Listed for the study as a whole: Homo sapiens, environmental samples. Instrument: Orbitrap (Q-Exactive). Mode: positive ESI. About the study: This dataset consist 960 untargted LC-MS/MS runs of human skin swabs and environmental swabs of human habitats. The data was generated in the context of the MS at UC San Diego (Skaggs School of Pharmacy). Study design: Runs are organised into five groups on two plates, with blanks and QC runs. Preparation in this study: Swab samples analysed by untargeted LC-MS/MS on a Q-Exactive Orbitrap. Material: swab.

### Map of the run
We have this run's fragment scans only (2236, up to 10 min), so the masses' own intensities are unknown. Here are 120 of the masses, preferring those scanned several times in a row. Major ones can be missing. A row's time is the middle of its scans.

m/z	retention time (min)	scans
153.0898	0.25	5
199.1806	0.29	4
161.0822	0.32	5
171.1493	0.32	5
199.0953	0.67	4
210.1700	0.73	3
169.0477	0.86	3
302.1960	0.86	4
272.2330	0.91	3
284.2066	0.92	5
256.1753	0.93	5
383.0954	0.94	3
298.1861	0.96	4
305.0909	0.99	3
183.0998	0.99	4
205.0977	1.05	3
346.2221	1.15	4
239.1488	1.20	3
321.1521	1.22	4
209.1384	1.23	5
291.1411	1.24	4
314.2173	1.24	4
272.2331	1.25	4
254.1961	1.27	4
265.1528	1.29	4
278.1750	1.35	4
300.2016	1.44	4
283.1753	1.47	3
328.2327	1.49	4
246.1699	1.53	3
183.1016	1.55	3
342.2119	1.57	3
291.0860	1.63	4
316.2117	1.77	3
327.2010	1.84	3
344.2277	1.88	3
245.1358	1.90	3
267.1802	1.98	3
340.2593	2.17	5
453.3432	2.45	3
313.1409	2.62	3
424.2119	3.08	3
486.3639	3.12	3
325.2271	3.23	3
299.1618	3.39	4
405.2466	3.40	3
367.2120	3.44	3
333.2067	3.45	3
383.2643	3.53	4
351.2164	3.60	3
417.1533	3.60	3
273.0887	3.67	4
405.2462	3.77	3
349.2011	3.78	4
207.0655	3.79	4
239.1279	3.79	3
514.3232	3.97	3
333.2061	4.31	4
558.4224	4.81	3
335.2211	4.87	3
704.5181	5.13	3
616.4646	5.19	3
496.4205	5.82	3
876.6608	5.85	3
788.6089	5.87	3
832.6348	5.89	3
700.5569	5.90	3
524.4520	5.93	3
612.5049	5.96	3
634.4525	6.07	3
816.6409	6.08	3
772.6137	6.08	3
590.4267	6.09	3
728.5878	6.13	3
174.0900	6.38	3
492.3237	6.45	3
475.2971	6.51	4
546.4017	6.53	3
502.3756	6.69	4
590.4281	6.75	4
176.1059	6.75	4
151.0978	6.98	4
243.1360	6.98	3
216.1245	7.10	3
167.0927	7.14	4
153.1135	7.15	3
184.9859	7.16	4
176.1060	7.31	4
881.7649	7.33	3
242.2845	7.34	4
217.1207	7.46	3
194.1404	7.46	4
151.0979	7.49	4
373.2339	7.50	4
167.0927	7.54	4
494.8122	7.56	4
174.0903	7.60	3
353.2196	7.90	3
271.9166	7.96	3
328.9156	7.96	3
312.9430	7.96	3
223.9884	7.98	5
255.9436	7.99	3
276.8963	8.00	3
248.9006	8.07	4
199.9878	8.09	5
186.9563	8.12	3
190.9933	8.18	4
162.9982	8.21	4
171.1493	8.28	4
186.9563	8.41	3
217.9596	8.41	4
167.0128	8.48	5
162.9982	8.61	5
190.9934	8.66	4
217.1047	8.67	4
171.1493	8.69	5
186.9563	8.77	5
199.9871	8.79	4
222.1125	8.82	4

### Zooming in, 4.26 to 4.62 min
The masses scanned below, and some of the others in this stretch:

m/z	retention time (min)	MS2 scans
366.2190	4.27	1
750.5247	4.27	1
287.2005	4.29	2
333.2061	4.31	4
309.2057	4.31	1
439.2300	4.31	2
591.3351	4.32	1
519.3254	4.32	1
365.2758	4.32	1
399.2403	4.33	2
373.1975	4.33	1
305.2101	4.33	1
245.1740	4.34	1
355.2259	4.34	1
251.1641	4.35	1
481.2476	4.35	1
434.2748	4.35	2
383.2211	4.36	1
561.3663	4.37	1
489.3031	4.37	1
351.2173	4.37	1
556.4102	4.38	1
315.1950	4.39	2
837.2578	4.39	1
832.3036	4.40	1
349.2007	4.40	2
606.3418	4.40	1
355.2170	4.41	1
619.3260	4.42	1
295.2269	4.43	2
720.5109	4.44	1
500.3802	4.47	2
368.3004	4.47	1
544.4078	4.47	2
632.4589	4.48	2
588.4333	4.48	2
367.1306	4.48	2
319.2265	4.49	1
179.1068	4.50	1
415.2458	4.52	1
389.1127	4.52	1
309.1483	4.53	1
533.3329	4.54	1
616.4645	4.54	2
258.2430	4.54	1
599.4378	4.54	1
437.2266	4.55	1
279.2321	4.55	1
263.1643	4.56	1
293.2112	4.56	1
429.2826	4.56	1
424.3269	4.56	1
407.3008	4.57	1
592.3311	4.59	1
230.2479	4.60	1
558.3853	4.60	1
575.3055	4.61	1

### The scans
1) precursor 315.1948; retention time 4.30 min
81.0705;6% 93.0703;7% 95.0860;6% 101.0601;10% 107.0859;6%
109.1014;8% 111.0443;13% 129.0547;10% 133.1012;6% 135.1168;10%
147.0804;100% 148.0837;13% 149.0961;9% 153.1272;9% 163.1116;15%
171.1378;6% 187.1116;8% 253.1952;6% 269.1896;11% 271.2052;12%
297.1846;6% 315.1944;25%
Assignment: Composition C20H27O3+; not identified further.
Assigned peaks:
  m/z 81.0705 C6H9+
  m/z 93.0703 C7H9+
  m/z 95.0860 C7H11+
  m/z 101.0601 C5H9O2+
  m/z 107.0859 C8H11+
  m/z 109.1014 C8H13+
  m/z 111.0443 C6H7O2+
  m/z 129.0547 C6H9O3+ (C14H18 lost)
  m/z 135.1168 C10H15+ (C10H12O3 lost)
  m/z 147.0804 C10H11O+ (C10H16O2 lost)
  m/z 149.0961 C10H13O+ (C10H14O2 lost)
  m/z 153.1272 C10H17O+ (C10H10O2 lost)
  m/z 163.1116 C11H15O+ (C9H12O2 lost)
  m/z 171.1378 C10H19O2+ (C10H8O lost)
  m/z 187.1116 C13H15O+ (C7H12O2 lost)
  m/z 253.1952 C19H25+ (CH2O3 lost)
  m/z 269.1896 C19H25O+ (CH2O2 lost)
  m/z 271.2052 C19H27O+ (CO2 lost)
  m/z 297.1846 C20H25O2+ (H2O lost)
  m/z 315.1944 C20H27O3+ (precursor)

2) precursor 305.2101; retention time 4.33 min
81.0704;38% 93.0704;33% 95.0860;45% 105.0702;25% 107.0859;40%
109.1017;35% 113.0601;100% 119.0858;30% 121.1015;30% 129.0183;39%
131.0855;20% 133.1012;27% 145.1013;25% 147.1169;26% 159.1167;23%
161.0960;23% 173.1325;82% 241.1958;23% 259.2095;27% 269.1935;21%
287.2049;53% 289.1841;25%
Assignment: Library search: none. No confident formula. Small ions: 173.1325 C13H17+, 159.1167 C12H15+, 147.1169 C11H15+, 145.1013 C11H13+, 131.0855 C10H11+, 121.1015 C9H13+, 119.0858 C9H11+, 113.0601 C6H9O2+, 109.1017 C8H13+, 107.0859 C8H11+, 105.0702 C8H9+, 95.0860 C7H11+, 93.0704 C7H9+, 81.0704 C6H9+.

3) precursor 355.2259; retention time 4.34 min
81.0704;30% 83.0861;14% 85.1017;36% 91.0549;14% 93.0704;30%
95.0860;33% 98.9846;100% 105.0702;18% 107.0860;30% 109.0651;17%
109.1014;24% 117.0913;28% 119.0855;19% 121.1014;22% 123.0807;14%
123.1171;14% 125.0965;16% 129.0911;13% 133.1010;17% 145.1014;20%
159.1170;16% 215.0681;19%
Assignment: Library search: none. No confident formula. Small ions: 159.1170 C12H15+, 145.1014 C11H13+, 129.0911 C7H13O2+, 125.0965 C8H13O+, 123.1171 C9H15+, 123.0807 C8H11O+, 121.1014 C9H13+, 119.0855 C9H11+, 117.0913 C6H13O2+, 109.1014 C8H13+, 109.0651 C7H9O+, 107.0860 C8H11+, 105.0702 C8H9+, 95.0860 C7H11+, 93.0704 C7H9+, 91.0549 C7H7+, 85.1017 C6H13+, 83.0861 C6H11+, 81.0704 C6H9+.

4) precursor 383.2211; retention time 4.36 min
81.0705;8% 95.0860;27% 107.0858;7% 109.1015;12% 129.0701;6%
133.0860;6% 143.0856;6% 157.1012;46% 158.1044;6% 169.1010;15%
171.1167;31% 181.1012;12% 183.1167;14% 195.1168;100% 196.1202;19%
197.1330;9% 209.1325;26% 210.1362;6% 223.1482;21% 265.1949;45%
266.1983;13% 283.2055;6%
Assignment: Composition C24H31O4+; not identified further. Likely class: Prenol lipids.
Assigned peaks:
  m/z 81.0705 C6H9+
  m/z 95.0860 C7H11+
  m/z 107.0858 C8H11+
  m/z 109.1015 C8H13+
  m/z 129.0701 C10H9+
  m/z 143.0856 C11H11+
  m/z 157.1012 C12H13+
  m/z 169.1010 C13H13+
  m/z 171.1167 C13H15+
  m/z 181.1012 C14H13+
  m/z 183.1167 C14H15+
  m/z 195.1168 C15H15+ (C9H16O4 lost)
  m/z 197.1330 C15H17+ (C9H14O4 lost)
  m/z 209.1325 C16H17+ (C8H14O4 lost)
  m/z 223.1482 C17H19+ (C7H12O4 lost)
  m/z 265.1949 C20H25+ (C4H6O4 lost)
  m/z 283.2055 C20H27O+ (C4H4O3 lost)

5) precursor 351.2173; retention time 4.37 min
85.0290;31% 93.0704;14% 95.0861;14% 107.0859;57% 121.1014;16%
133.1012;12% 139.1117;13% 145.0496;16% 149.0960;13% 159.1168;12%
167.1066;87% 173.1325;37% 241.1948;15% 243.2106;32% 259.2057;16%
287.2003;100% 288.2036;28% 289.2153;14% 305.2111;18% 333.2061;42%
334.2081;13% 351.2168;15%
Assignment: Composition C20H31O5+; not identified further.
Assigned peaks:
  m/z 85.0290 C4H5O2+
  m/z 93.0704 C7H9+
  m/z 95.0861 C7H11+
  m/z 107.0859 C8H11+
  m/z 121.1014 C9H13+
  m/z 139.1117 C9H15O+
  m/z 145.0496 C6H9O4+
  m/z 149.0960 C10H13O+
  m/z 159.1168 C12H15+ (C8H16O5 lost)
  m/z 167.1066 C10H15O2+ (C10H16O3 lost)
  m/z 173.1325 C13H17+ (C7H14O5 lost)
  m/z 241.1948 C18H25+ (C2H6O5 lost)
  m/z 243.2106 C18H27+ (C2H4O5 lost)
  m/z 259.2057 C18H27O+ (C2H4O4 lost)
  m/z 287.2003 C19H27O2+ (CH2O2 + H2O lost)
  m/z 305.2111 C19H29O3+ (CH2O2 lost)
  m/z 333.2061 C20H29O4+ (H2O lost)
  m/z 351.2168 C20H31O5+ (precursor)

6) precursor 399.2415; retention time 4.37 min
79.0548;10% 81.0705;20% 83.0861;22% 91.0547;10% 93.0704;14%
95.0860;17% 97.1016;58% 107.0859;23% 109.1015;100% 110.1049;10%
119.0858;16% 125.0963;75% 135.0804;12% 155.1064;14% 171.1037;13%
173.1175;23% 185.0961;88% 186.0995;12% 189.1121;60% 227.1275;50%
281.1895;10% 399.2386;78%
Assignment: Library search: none. No confident formula. Small ions: 173.1175 C9H17O3+, 135.0804 C9H11O+, 125.0963 C8H13O+, 119.0858 C9H11+, 109.1015 C8H13+, 107.0859 C8H11+, 97.1016 C7H13+, 95.0860 C7H11+, 93.0704 C7H9+, 91.0547 C7H7+, 83.0861 C6H11+, 81.0705 C6H9+, 79.0548 C6H7+.

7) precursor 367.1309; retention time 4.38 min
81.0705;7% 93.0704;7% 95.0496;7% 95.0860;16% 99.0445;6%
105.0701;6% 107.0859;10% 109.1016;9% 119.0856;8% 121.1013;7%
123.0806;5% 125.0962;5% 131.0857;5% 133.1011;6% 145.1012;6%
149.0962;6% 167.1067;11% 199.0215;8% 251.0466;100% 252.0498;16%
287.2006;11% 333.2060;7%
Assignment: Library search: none. No confident formula. Small ions: 149.0962 C10H13O+, 145.1012 C11H13+, 131.0857 C10H11+, 125.0962 C8H13O+, 123.0806 C8H11O+, 121.1013 C9H13+, 119.0856 C9H11+, 109.1016 C8H13+, 107.0859 C8H11+, 105.0701 C8H9+, 99.0445 C5H7O2+, 95.0860 C7H11+, 95.0496 C6H7O+, 93.0704 C7H9+, 81.0705 C6H9+.

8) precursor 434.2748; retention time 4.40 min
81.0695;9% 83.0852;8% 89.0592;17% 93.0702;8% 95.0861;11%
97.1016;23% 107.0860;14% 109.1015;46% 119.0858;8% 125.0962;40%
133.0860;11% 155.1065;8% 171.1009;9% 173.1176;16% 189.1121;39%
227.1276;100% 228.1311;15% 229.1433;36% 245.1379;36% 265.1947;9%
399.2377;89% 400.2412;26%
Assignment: Likely formula C21H36O8 ([M+NH4]+, ion C21H40NO8+).
Assigned peaks:
  m/z 81.0695 C6H9+
  m/z 83.0852 C6H11+
  m/z 89.0592 C4H9O2+
  m/z 93.0702 C7H9+
  m/z 95.0861 C7H11+
  m/z 97.1016 C7H13+
  m/z 107.0860 C8H11+
  m/z 109.1015 C8H13+
  m/z 119.0858 C9H11+
  m/z 125.0962 C8H13O+
  m/z 155.1065 C9H15O2+
  m/z 171.1009 C9H15O3+
  m/z 173.1176 C9H17O3+
  m/z 189.1121 C9H17O4+
  m/z 227.1276 C12H19O4+
  m/z 229.1433 C12H21O4+
  m/z 245.1379 C12H21O5+ (C9H19NO3 lost)
  m/z 399.2377 C21H35O7+ (H2O + NH3 lost)

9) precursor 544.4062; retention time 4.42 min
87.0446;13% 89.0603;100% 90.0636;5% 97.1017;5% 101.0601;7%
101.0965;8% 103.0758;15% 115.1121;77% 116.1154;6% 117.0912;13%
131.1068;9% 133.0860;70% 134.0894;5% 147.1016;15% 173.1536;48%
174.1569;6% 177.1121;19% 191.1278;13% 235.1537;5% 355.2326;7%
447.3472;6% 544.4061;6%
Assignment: Likely formula C26H54O10 ([M+NH4]+, ion C26H58NO10+). Likely class: Organooxygen compounds.
Possible structures for C26H54O10 [M+NH4]+ (probability):
  CCCCOCC(C)OCC(C)OCC(C)OCC(C)OCCOCCOCCOCCOCCO (in silico) (10%)
  other (90%)
Assigned peaks:
  m/z 87.0446 C4H7O2+
  m/z 89.0603 C4H9O2+
  m/z 97.1017 C7H13+
  m/z 101.0601 C5H9O2+
  m/z 101.0965 C6H13O+
  m/z 103.0758 C5H11O2+
  m/z 115.1121 C7H15O+
  m/z 117.0912 C6H13O2+
  m/z 131.1068 C7H15O2+
  m/z 147.1016 C7H15O3+
  m/z 173.1536 C10H21O2+
  m/z 177.1121 C8H17O4+
  m/z 191.1278 C9H19O4+
  m/z 235.1537 C11H23O5+
  m/z 355.2326 C16H35O8+ (C10H23NO2 lost)
  m/z 544.4061 C26H58NO10+ (precursor)

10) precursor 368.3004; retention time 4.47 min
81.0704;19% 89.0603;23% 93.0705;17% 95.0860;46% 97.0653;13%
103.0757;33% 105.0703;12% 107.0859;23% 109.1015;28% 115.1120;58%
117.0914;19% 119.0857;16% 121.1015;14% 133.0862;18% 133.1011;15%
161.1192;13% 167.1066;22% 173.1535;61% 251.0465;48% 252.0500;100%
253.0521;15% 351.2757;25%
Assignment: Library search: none. No confident formula. Small ions: 121.1015 C9H13+, 119.0857 C9H11+, 117.0914 C6H13O2+, 115.1120 C7H15O+, 109.1015 C8H13+, 107.0859 C8H11+, 105.0703 C8H9+, 103.0757 C5H11O2+, 97.0653 C6H9O+, 95.0860 C7H11+, 93.0705 C7H9+, 89.0603 C4H9O2+, 81.0704 C6H9+.

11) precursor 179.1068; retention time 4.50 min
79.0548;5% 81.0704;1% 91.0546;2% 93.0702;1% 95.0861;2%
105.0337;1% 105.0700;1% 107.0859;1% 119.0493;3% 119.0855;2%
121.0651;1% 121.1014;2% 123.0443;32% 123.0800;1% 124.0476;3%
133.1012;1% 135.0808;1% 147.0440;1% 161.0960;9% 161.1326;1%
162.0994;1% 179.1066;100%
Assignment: Composition C11H15O2+; not identified further.
Assigned peaks:
  m/z 79.0548 C6H7+ (C5H8O2 lost)
  m/z 81.0704 C6H9+ (C5H6O2 lost)
  m/z 91.0546 C7H7+ (C4H8O2 lost)
  m/z 93.0702 C7H9+ (C4H6O2 lost)
  m/z 95.0861 C7H11+ (C4H4O2 lost)
  m/z 105.0700 C8H9+ (C3H6O2 lost)
  m/z 107.0859 C8H11+ (C3H4O2 lost)
  m/z 119.0493 C8H7O+ (C3H8O lost)
  m/z 119.0855 C9H11+ (C2H4O2 lost)
  m/z 121.1014 C9H13+ (C2H2O2 lost)
  m/z 123.0443 C7H7O2+ (C4H8 lost)
  m/z 135.0808 C9H11O+ (C2H4O lost)
  m/z 161.0960 C11H13O+ (H2O lost)
  m/z 179.1066 C11H15O2+ (precursor)

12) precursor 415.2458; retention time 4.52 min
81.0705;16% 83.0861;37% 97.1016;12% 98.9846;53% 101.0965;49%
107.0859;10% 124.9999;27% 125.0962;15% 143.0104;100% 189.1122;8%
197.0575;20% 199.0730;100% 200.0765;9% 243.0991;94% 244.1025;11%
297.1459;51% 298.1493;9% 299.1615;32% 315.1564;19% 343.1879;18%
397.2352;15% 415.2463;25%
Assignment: Level 3: C18H39O8P | [M+H]+ | CCCCOCCOP(=O)(OCCOCCCC)OCCOCCC(C)O or isomer.
Assigned peaks:
  m/z 81.0705 C6H9+
  m/z 83.0861 C6H11+
  m/z 98.9846 H4O4P+
  m/z 101.0965 C6H13O+
  m/z 124.9999 C2H6O4P+
  m/z 143.0104 C2H8O5P+
  m/z 197.0575 C6H14O5P+
  m/z 199.0730 C6H16O5P+
  m/z 243.0991 C8H20O6P+ (C10H20O2 lost)
  m/z 297.1459 C12H26O6P+ (C6H14O2 lost)
  m/z 299.1615 C12H28O6P+ (C6H12O2 lost)
  m/z 315.1564 C12H28O7P+ (C6H12O lost)
  m/z 343.1879 C14H32O7P+ (C4H8O lost)
  m/z 397.2352 C18H38O7P+ (H2O lost)
  m/z 415.2463 C18H40O8P+ (precursor)

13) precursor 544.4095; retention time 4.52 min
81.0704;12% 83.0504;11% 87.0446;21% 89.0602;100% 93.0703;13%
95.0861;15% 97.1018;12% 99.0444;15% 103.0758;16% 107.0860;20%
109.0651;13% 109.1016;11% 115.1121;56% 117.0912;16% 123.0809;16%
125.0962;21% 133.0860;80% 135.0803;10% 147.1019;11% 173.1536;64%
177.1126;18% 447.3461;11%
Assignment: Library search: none. No confident formula. Small ions: 147.1019 C7H15O3+, 135.0803 C9H11O+, 125.0962 C8H13O+, 123.0809 C8H11O+, 117.0912 C6H13O2+, 115.1121 C7H15O+, 109.1016 C8H13+, 109.0651 C7H9O+, 107.0860 C8H11+, 103.0758 C5H11O2+, 99.0444 C5H7O2+, 97.1018 C7H13+, 95.0861 C7H11+, 93.0703 C7H9+, 89.0602 C4H9O2+, 87.0446 C4H7O2+, 81.0704 C6H9+.

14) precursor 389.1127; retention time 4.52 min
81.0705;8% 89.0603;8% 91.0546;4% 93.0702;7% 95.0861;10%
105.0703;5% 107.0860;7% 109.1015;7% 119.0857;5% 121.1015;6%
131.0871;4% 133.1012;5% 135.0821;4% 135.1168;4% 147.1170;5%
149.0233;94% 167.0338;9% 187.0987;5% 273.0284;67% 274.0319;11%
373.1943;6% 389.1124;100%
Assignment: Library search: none. Candidate ion formulas, none certain: C14H21N4O7S+ 0.17. Small ions: 121.1015 C9H13+, 119.0857 C9H11+, 109.1015 C8H13+, 107.0860 C8H11+, 105.0703 C8H9+, 95.0861 C7H11+, 93.0702 C7H9+, 89.0603 C4H9O2+, 81.0705 C6H9+.

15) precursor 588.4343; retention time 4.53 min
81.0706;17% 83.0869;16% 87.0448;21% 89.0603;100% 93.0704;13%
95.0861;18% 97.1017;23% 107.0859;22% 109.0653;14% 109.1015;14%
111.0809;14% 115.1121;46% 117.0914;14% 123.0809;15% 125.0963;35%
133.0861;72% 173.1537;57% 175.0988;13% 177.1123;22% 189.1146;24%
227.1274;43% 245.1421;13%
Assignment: Best ion formula, uncertain: C28H62NO11+. This spectrum alone may not be enough to confirm it.
Assigned peaks:
  m/z 81.0706 C6H9+
  m/z 87.0448 C4H7O2+
  m/z 89.0603 C4H9O2+
  m/z 93.0704 C7H9+
  m/z 95.0861 C7H11+
  m/z 97.1017 C7H13+
  m/z 107.0859 C8H11+
  m/z 109.0653 C7H9O+
  m/z 109.1015 C8H13+
  m/z 111.0809 C7H11O+
  m/z 115.1121 C7H15O+
  m/z 117.0914 C6H13O2+
  m/z 123.0809 C8H11O+
  m/z 125.0963 C8H13O+
  m/z 173.1537 C10H21O2+
  m/z 175.0988 C11H13NO+•
  m/z 177.1123 C8H17O4+
  m/z 189.1146 C12H15NO+•
  m/z 227.1274 C12H19O4+
  m/z 245.1421 C15H19NO2+•

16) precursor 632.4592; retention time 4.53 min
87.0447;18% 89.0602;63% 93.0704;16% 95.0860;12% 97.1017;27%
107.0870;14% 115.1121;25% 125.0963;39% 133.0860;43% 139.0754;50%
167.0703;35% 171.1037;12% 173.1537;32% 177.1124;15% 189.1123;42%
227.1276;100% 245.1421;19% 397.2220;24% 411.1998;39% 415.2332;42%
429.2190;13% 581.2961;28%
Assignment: Likely formula C30H62O12 ([M+NH4]+, ion C30H66NO12+). Likely class: Organooxygen compounds. This scan alone may not settle the call.
Assigned peaks:
  m/z 87.0447 C4H7O2+
  m/z 89.0602 C4H9O2+
  m/z 93.0704 C7H9+
  m/z 95.0860 C7H11+
  m/z 97.1017 C7H13+
  m/z 115.1121 C7H15O+
  m/z 125.0963 C8H13O+
  m/z 139.0754 C8H11O2+
  m/z 167.0703 C9H11O3+
  m/z 171.1037 C12H13N+•
  m/z 173.1537 C10H21O2+
  m/z 177.1124 C8H17O4+
  m/z 189.1123 C9H17O4+
  m/z 227.1276 C12H19O4+
  m/z 245.1421 C15H19NO2+•

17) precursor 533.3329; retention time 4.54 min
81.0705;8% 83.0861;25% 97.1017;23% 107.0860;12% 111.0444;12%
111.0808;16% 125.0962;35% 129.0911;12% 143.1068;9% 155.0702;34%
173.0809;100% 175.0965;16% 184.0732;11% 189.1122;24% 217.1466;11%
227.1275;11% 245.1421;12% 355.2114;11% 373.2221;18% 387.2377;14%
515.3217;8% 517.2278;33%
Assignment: Best ion formula, uncertain: C27H49O10+.
Assigned peaks:
  m/z 81.0705 C6H9+
  m/z 83.0861 C6H11+
  m/z 97.1017 C7H13+
  m/z 107.0860 C8H11+
  m/z 111.0444 C6H7O2+
  m/z 111.0808 C7H11O+
  m/z 125.0962 C8H13O+
  m/z 129.0911 C7H13O2+
  m/z 143.1068 C8H15O2+
  m/z 155.0702 C8H11O3+
  m/z 173.0809 C8H13O4+
  m/z 175.0965 C8H15O4+
  m/z 189.1122 C9H17O4+
  m/z 227.1275 C12H19O4+
  m/z 355.2114 C19H31O6+ (C8H18O4 lost)
  m/z 373.2221 C19H33O7+ (C8H16O3 lost)
  m/z 387.2377 C20H35O7+ (C7H14O3 lost)
  m/z 515.3217 C27H47O9+ (H2O lost)

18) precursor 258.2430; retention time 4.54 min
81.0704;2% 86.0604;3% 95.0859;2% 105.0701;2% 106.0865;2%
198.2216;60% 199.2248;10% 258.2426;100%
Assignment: Likely formula C15H31NO2 ([M+H]+, ion C15H32NO2+). Likely class: Carboxylic acids and derivatives.
Possible structures for C15H31NO2 [M+H]+ (probability):
  3-(dodecylamino)propanoic acid, CCCCCCCCCCCCNCCC(=O)O (48%)
  other (52%)
Assigned peaks:
  m/z 86.0604 C4H8NO+ (C11H24O lost)
  m/z 198.2216 C13H28N+ (C2H4O2 lost)
  m/z 258.2426 C15H32NO2+ (precursor)

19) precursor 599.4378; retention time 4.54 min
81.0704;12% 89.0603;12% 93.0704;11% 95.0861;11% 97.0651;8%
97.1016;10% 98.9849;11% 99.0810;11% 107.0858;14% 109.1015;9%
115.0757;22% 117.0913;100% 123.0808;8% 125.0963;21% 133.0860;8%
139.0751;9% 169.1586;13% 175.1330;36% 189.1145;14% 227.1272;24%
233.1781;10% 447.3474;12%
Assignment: Likely PPG (10), CC(O)COC(C)COC(C)COC(C)COC(C)COC(C)COC(C)COC(C)COC(C)COC(C)CO or a close isomer (C30H62O11, [M+H]+). Likely class: Organooxygen compounds. This scan alone may not settle the call.
Possible structures for C30H62O11 [M+H]+ (probability):
  PPG (10), CC(O)COC(C)COC(C)COC(C)COC(C)COC(C)COC(C)COC(C)COC(C)COC(C)CO (41%)
  CC(O)COC(C)COC(C)COC(C)COC(C)COCC(C)OCC(C)OCC(C)OCC(C)OCC(C)O (7%)
  other (52%)
Assigned peaks:
  m/z 81.0704 C6H9+
  m/z 89.0603 C4H9O2+
  m/z 93.0704 C7H9+
  m/z 95.0861 C7H11+
  m/z 97.0651 C6H9O+
  m/z 97.1016 C7H13+
  m/z 99.0810 C6H11O+
  m/z 107.0858 C8H11+
  m/z 109.1015 C8H13+
  m/z 115.0757 C6H11O2+
  m/z 117.0913 C6H13O2+
  m/z 123.0808 C8H11O+
  m/z 125.0963 C8H13O+
  m/z 139.0751 C8H11O2+
  m/z 169.1586 C11H21O+
  m/z 175.1330 C9H19O3+
  m/z 227.1272 C12H19O4+

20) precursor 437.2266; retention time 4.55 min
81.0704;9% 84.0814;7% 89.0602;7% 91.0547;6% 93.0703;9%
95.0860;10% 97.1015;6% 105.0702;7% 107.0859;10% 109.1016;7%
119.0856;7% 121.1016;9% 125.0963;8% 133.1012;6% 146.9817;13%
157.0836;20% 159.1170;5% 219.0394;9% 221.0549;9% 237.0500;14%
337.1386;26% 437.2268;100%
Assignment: Comes out with scan 12, and the two masses fit one molecule, C18H39O8P, as [M+H]+ there and [M+Na]+ here. Going by this scan only: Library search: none. No confident formula. Small ions: 159.1170 C12H15+, 125.0963 C8H13O+, 121.1016 C9H13+, 119.0856 C9H11+, 109.1016 C8H13+, 107.0859 C8H11+, 105.0702 C8H9+, 97.1015 C7H13+, 95.0860 C7H11+, 93.0703 C7H9+, 91.0547 C7H7+, 89.0602 C4H9O2+, 84.0814 C5H10N+, 81.0704 C6H9+.

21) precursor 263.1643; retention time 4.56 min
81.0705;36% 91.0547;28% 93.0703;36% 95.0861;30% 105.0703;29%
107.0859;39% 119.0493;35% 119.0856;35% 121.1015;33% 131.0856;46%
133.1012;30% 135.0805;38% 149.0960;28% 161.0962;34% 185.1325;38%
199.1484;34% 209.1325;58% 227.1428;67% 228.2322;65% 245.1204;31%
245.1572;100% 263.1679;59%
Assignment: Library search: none. No confident formula. Precursor loses 2 H2O to 227.1428, 3 H2O to 209.1325, CH2O2 + H2O to 199.1484. Small ions: 149.0960 C10H13O+, 135.0805 C9H11O+, 131.0856 C10H11+, 121.1015 C9H13+, 119.0856 C9H11+, 107.0859 C8H11+, 105.0703 C8H9+, 95.0861 C7H11+, 93.0703 C7H9+, 91.0547 C7H7+, 81.0705 C6H9+.

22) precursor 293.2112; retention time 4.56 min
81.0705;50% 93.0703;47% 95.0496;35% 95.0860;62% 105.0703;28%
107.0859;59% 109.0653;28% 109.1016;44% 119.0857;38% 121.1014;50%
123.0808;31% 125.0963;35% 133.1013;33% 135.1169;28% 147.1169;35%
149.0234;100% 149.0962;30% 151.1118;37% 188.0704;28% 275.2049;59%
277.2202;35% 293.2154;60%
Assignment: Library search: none. No confident formula. Small ions: 151.1118 C10H15O+, 149.0962 C10H13O+, 147.1169 C11H15+, 135.1169 C10H15+, 125.0963 C8H13O+, 123.0808 C8H11O+, 121.1014 C9H13+, 119.0857 C9H11+, 109.1016 C8H13+, 109.0653 C7H9O+, 107.0859 C8H11+, 105.0703 C8H9+, 95.0860 C7H11+, 95.0496 C6H7O+, 93.0703 C7H9+, 81.0705 C6H9+.

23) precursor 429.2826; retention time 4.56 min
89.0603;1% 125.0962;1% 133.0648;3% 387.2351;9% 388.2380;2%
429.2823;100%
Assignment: Best ion formula, uncertain: C21H42NaO7+. This ion alone may not settle the call.
Assigned peaks:
  m/z 89.0603 C4H9O2+
  m/z 125.0962 C8H13O+
  m/z 133.0648 C9H9O+
  m/z 387.2351 C18H36NaO7+ (C3H6 lost)
  m/z 429.2823 C21H42NaO7+ (precursor)

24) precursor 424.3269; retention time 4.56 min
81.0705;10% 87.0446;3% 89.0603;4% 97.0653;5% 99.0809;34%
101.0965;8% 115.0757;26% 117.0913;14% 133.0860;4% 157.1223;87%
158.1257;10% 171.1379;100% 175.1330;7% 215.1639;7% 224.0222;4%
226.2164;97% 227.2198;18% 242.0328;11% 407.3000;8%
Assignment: Best ion formula, uncertain: C21H46NO7+.
Assigned peaks:
  m/z 81.0705 C6H9+
  m/z 89.0603 C4H9O2+
  m/z 97.0653 C6H9O+
  m/z 99.0809 C6H11O+
  m/z 101.0965 C6H13O+
  m/z 115.0757 C6H11O2+
  m/z 117.0913 C6H13O2+
  m/z 157.1223 C9H17O2+
  m/z 171.1379 C10H19O2+
  m/z 175.1330 C9H19O3+
  m/z 215.1639 C12H23O3+
  m/z 226.2164 C14H28NO+
  m/z 407.3000 C21H43O7+ (NH3 lost)

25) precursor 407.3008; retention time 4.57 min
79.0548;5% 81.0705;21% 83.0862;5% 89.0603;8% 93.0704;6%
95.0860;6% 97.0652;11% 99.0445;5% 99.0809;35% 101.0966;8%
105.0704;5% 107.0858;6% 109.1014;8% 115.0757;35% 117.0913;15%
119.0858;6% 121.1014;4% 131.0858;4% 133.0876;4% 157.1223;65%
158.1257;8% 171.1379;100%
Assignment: Best ion formula, uncertain: C21H43O7+. This ion alone may not settle the call.
Assigned peaks:
  m/z 79.0548 C6H7+
  m/z 81.0705 C6H9+
  m/z 83.0862 C6H11+
  m/z 89.0603 C4H9O2+
  m/z 93.0704 C7H9+
  m/z 95.0860 C7H11+
  m/z 97.0652 C6H9O+
  m/z 99.0445 C5H7O2+
  m/z 99.0809 C6H11O+
  m/z 101.0966 C6H13O+
  m/z 105.0704 C8H9+
  m/z 107.0858 C8H11+
  m/z 109.1014 C8H13+
  m/z 115.0757 C6H11O2+
  m/z 117.0913 C6H13O2+
  m/z 119.0858 C9H11+
  m/z 121.1014 C9H13+
  m/z 131.0858 C10H11+
  m/z 157.1223 C9H17O2+
  m/z 171.1379 C10H19O2+

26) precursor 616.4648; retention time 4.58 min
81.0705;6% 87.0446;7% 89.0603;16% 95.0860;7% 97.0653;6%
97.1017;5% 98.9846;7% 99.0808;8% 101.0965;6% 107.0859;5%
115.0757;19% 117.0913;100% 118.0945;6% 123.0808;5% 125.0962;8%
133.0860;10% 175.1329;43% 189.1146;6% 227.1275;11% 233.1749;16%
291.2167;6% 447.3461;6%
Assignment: Appears at about the same time as scan 19, and together they fit one molecule, C30H62O11, as [M+H]+ there and [M+NH4]+ here. [M+NH4]+ of C30H62O11; best candidate, uncertain: PPG (10), CC(O)COC(C)COC(C)COC(C)COC(C)COC(C)COC(C)COC(C)COC(C)COC(C)CO.
Possible structures for C30H62O11 [M+NH4]+ (probability):
  PPG (10), CC(O)COC(C)COC(C)COC(C)COC(C)COC(C)COC(C)COC(C)COC(C)COC(C)CO (67%)
  CC(O)COC(C)COC(C)COC(C)COC(C)COCC(C)OCC(C)OCC(C)OCC(C)OCC(C)O (7%)
  other (26%)
Assigned peaks:
  m/z 81.0705 C6H9+
  m/z 87.0446 C4H7O2+
  m/z 89.0603 C4H9O2+
  m/z 95.0860 C7H11+
  m/z 97.0653 C6H9O+
  m/z 97.1017 C7H13+
  m/z 99.0808 C6H11O+
  m/z 101.0965 C6H13O+
  m/z 107.0859 C8H11+
  m/z 115.0757 C6H11O2+
  m/z 117.0913 C6H13O2+
  m/z 123.0808 C8H11O+
  m/z 125.0962 C8H13O+
  m/z 175.1329 C9H19O3+
  m/z 227.1275 C12H19O4+
  m/z 233.1749 C12H25O4+
  m/z 291.2167 C15H31O5+

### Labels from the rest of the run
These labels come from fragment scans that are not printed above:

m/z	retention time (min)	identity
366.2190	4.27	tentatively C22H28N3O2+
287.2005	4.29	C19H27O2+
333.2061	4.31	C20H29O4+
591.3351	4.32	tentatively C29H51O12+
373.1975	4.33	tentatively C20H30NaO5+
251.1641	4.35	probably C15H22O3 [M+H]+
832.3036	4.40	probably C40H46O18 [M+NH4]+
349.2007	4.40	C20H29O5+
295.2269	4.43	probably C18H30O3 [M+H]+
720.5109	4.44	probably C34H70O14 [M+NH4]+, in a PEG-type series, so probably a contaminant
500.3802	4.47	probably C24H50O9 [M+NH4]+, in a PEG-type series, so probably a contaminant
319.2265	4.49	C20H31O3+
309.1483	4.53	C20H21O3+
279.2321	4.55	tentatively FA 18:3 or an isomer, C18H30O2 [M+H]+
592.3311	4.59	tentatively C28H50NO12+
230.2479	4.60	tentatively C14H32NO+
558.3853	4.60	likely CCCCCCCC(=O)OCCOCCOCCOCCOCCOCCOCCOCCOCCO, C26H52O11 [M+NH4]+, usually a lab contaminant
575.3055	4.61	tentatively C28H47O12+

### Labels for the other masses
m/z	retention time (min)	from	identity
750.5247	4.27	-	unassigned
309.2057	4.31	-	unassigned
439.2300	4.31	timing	probably [M+Na]+ of the molecule that gives 434.2748 (C21H36O8)
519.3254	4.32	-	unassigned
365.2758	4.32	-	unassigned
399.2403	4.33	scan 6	unassigned
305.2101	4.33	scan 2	unassigned
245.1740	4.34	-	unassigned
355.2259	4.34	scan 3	unassigned
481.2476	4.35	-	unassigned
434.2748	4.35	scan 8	probably C21H36O8 [M+NH4]+
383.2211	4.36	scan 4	C24H31O4+
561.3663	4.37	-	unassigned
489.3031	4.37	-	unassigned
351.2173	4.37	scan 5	C20H31O5+
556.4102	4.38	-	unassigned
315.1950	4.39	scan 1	C20H27O3+
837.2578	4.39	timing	probably [M+Na]+ of the molecule that gives 832.3036 (C40H46O18)
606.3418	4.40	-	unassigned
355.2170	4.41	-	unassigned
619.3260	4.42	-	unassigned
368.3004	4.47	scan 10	unassigned
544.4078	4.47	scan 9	probably C26H54O10 [M+NH4]+, in a PEG-type series, so probably a contaminant
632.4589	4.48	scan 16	probably C30H62O12 [M+NH4]+, in a PEG-type series, so probably a contaminant
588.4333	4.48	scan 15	tentatively C28H62NO11+, in a PEG-type series, so probably a contaminant
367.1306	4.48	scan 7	unassigned
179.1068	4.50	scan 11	C11H15O2+
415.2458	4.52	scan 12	tentatively CCCCOCCOP(=O)(OCCOCCCC)OCCOCCC(C)O or an isomer, C18H39O8P [M+H]+, usually a lab contaminant
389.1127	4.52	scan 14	unassigned
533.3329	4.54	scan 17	tentatively C27H49O10+
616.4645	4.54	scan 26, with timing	probably [M+NH4]+ of the molecule that gives 599.4378 (likely PPG (10) or an isomer), usually a lab contaminant
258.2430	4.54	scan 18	probably C15H31NO2 [M+H]+
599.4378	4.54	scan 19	likely PPG (10) or an isomer, C30H62O11 [M+H]+, usually a lab contaminant
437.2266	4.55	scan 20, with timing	probably [M+Na]+ of the molecule that gives 415.2458 (tentatively CCCCOCCOP(=O)(OCCOCCCC)OCCOCCC(C)O or an isomer), usually a lab contaminant
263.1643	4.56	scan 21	unassigned
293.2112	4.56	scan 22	unassigned
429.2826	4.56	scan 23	tentatively C21H42NaO7+
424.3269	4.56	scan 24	tentatively C21H46NO7+
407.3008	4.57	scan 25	tentatively C21H43O7+

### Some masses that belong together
- At 4.35 min, 2 masses probably come from one molecule, C21H36O8: 434.2748 [M+NH4]+ and 439.2300 [M+Na]+.
- At 4.40 min, 2 masses probably come from one molecule, C40H46O18: 832.3036 [M+NH4]+ and 837.2578 [M+Na]+.
- At 4.52 min, 2 masses probably come from one molecule, tentatively CCCCOCCOP(=O)(OCCOCCCC)OCCOCCC(C)O or an isomer (C18H39O8P), usually a lab contaminant: 415.2458 [M+H]+ and 437.2266 [M+Na]+.
- At 4.54 min, 2 masses probably come from one molecule, likely PPG (10) or an isomer (C30H62O11), usually a lab contaminant: 599.4378 [M+H]+ and 616.4645 [M+NH4]+.